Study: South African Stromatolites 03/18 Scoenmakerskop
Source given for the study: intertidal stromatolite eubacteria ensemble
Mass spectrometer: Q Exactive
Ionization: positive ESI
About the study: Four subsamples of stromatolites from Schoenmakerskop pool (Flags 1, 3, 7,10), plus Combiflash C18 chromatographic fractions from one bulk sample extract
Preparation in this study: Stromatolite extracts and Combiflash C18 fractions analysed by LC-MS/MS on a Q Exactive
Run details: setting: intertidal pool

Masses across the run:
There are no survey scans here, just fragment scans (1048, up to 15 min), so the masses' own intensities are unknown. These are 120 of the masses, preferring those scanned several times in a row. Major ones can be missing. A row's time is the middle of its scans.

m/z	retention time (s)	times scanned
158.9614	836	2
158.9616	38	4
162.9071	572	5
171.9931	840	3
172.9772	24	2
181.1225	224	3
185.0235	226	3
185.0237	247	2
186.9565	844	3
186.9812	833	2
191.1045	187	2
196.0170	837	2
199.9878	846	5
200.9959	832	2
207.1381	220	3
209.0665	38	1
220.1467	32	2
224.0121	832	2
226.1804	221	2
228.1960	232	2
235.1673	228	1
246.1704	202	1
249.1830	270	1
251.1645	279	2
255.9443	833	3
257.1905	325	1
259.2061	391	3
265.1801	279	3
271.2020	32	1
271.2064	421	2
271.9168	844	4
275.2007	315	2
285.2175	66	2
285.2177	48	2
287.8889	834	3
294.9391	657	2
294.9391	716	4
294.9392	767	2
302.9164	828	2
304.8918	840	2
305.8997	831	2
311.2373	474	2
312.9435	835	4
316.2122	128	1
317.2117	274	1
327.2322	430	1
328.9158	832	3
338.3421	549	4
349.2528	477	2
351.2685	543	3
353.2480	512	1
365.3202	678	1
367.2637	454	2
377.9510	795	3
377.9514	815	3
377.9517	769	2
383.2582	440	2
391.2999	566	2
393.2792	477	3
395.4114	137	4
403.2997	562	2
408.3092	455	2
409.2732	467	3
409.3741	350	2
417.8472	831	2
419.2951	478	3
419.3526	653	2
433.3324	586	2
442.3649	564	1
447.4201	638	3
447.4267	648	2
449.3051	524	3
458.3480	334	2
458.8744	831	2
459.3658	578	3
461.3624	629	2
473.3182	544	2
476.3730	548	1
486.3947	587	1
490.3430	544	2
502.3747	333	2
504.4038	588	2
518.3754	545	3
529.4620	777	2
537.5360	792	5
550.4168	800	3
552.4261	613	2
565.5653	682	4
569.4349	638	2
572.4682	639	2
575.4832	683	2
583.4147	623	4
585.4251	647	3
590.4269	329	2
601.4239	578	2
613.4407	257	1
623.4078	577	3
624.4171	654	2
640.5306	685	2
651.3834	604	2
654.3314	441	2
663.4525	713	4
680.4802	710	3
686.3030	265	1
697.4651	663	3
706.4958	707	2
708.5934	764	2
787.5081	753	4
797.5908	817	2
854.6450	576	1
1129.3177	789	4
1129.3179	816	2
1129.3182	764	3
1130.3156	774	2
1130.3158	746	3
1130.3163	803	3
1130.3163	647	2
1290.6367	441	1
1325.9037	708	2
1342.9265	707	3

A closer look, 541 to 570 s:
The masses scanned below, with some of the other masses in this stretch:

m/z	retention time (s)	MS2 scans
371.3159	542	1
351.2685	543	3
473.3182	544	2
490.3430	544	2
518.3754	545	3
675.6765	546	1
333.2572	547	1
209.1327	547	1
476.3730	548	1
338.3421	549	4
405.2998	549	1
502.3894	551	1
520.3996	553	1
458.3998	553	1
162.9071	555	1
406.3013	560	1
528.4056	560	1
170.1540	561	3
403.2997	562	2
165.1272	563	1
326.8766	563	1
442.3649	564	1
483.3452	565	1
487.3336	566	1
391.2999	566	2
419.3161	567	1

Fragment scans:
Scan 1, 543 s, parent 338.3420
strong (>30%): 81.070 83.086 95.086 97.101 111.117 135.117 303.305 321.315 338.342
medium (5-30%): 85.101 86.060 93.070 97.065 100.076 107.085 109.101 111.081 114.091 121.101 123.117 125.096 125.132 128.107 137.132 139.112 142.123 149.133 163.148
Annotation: The ion is C22H44NO+. Likely class: Fatty Acyls. Possibly formed in the source.

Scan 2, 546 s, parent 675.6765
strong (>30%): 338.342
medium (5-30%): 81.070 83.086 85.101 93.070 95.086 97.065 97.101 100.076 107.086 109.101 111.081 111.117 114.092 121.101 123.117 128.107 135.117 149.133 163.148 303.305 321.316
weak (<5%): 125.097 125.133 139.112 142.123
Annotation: The ion is C44H87N2O2+. Likely class: Fatty Acyls.

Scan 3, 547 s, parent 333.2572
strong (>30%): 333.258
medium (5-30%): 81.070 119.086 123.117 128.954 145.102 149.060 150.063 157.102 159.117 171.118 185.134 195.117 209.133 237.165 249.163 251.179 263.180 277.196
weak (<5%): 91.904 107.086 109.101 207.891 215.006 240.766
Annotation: Ion formula probably C25H33+. Another ion of the same compound would help confirm this.

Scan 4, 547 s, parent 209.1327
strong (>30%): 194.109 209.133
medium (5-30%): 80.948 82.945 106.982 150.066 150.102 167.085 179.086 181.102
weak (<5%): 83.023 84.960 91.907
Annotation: Ion formula probably C16H17+. This spectrum alone may not be enough to confirm it.

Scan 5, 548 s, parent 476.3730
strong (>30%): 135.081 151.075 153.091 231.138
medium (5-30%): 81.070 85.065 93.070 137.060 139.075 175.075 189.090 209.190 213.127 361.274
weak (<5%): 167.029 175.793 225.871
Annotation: Ion formula probably C29H50NO4+.

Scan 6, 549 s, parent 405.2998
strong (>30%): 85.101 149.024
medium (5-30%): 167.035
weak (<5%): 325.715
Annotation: [M+H]+ of C25H40O4; a weak lead is 2-O-(6-methylheptyl) 1-O-nonyl benzene-1,2-dicarboxylate, CCCCCCCCCOC(=O)c1ccccc1C(=O)OCCCCCC(C)C or something close to it. Likely class: Benzene and substituted derivatives.

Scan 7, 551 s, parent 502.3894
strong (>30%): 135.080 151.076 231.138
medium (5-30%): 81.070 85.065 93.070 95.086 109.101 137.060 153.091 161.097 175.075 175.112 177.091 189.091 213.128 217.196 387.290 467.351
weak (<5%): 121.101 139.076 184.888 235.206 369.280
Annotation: The ion is C31H52NO4+.

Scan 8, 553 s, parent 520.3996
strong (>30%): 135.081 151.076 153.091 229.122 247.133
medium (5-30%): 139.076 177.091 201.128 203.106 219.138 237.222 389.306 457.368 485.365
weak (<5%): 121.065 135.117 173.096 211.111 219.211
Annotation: Ion formula probably C31H54NO5+.

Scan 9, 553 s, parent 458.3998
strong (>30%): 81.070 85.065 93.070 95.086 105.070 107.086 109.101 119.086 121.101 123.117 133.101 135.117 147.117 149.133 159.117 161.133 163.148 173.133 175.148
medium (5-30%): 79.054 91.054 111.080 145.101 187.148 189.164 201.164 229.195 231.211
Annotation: Ion C30H52NO2+, likely [M+NH4]+ of C30H48O2; structure open. Likely class: Prenol lipids.

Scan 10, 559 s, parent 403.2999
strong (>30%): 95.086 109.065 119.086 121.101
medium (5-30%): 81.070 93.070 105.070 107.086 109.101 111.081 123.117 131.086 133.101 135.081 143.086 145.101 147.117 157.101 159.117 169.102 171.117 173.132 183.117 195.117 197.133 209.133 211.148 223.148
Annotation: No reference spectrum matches. Candidate ion formulas, none certain: C29H39O+, score 0.76; C21H43N2O3S+, score 0.24. By mass alone: 157.101 C12H13+, 121.101 C9H13+, 119.086 C9H11+, 109.065 C7H9O+, 95.086 C7H11+.

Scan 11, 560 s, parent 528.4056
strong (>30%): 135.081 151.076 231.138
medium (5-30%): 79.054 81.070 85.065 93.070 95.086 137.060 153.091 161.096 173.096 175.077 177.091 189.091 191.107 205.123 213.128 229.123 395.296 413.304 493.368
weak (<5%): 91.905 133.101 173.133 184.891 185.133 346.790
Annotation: The ion is C33H54NO4+.

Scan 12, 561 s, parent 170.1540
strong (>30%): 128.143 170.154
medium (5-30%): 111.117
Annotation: Ion C10H20NO+, likely [M+H]+ of C10H19NO; structure open.

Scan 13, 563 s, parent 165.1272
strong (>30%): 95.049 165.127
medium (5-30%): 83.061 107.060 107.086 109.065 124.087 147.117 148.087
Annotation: The ion is C11H17O+.

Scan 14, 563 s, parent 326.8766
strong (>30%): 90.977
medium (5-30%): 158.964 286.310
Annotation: Reads as salt cluster ion (C2H6O6Cl2Na4K+).

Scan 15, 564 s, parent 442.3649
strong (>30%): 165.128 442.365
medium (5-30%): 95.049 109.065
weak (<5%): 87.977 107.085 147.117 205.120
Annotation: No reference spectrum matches. No confident formula. By mass alone: 165.128 C11H17O+, 147.117 C11H15+, 109.065 C7H9O+, 95.049 C6H7O+.

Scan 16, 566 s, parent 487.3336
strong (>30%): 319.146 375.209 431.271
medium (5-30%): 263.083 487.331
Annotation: Ion C30H48O3P+, likely [M+H]+ of C30H47O3P; structure open. Likely class: Benzene and substituted derivatives.
Possible structures for C30H47O3P [M+H]+ (probability): CCP(=O)(Oc1ccc(C(C)(C)C)cc1C(C)(C)C)Oc1ccc(C(C)(C)C)cc1C(C)(C)C (in silico) 8%; bis(2,4-ditert-butyl-6-methylphenyl) hydrogen phosphite, Cc1cc(C(C)(C)C)cc(C(C)(C)C)c1OP(O)Oc1c(C)cc(C(C)(C)C)cc1C(C)(C)C 6%; bis(2,4-ditert-butylphenyl) ethyl phosphite, CCOP(Oc1ccc(C(C)(C)C)cc1C(C)(C)C)Oc1ccc(C(C)(C)C)cc1C(C)(C)C 4%; bis(2,6-ditert-butyl-4-methylphenyl) hydrogen phosphite, Cc1cc(C(C)(C)C)c(OP(O)Oc2c(C(C)(C)C)cc(C)cc2C(C)(C)C)c(C(C)(C)C)c1 4%; none of these 78%

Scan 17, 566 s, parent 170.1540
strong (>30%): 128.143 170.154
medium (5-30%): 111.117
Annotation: Ion C10H20NO+, likely [M+H]+ of C10H19NO; structure open.

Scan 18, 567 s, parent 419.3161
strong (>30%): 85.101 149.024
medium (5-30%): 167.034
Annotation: The ion is C26H43O4+. Likely class: Benzene and substituted derivatives.

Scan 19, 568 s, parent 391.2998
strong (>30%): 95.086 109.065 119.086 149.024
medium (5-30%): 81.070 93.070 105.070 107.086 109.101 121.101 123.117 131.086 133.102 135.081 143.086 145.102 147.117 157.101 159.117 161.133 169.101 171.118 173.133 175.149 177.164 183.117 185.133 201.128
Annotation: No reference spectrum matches. No confident formula. By mass alone: 159.117 C12H15+, 157.101 C12H13+, 119.086 C9H11+, 109.065 C7H9O+, 95.086 C7H11+.

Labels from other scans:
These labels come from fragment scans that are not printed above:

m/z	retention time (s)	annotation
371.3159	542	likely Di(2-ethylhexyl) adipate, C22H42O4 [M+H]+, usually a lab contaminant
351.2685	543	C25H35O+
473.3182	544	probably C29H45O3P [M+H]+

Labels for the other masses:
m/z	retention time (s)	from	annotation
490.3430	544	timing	probably [M+NH4]+ of the molecule that gives 473.3182 (C29H45O3P)
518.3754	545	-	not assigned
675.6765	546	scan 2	C44H87N2O2+
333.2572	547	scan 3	tentatively C25H33+
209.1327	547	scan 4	tentatively C16H17+
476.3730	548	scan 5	tentatively C29H50NO4+
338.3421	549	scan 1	C22H44NO+
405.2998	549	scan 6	tentatively 2-O-(6-methylheptyl) 1-O-nonyl benzene-1,2-dicarboxylate or an isomer, C25H40O4 [M+H]+, usually a lab contaminant
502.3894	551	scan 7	C31H52NO4+
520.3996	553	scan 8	tentatively C31H54NO5+
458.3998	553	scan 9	probably C30H48O2 [M+NH4]+
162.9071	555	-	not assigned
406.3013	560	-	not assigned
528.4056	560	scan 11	C33H54NO4+
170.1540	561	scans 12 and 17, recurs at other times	probably C10H19NO [M+H]+ (perhaps background, or a peak's tail)
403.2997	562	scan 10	not assigned
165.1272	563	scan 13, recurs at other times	C11H17O+ (perhaps background, or a peak's tail)
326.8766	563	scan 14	probably a salt cluster ion
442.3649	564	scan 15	not assigned
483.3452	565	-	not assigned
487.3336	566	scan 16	probably C30H47O3P [M+H]+
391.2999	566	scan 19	not assigned
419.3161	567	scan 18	C26H43O4+

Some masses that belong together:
- At 544 s, 2 masses probably come from one molecule, C29H45O3P: 473.3182 [M+H]+ and 490.3430 [M+NH4]+.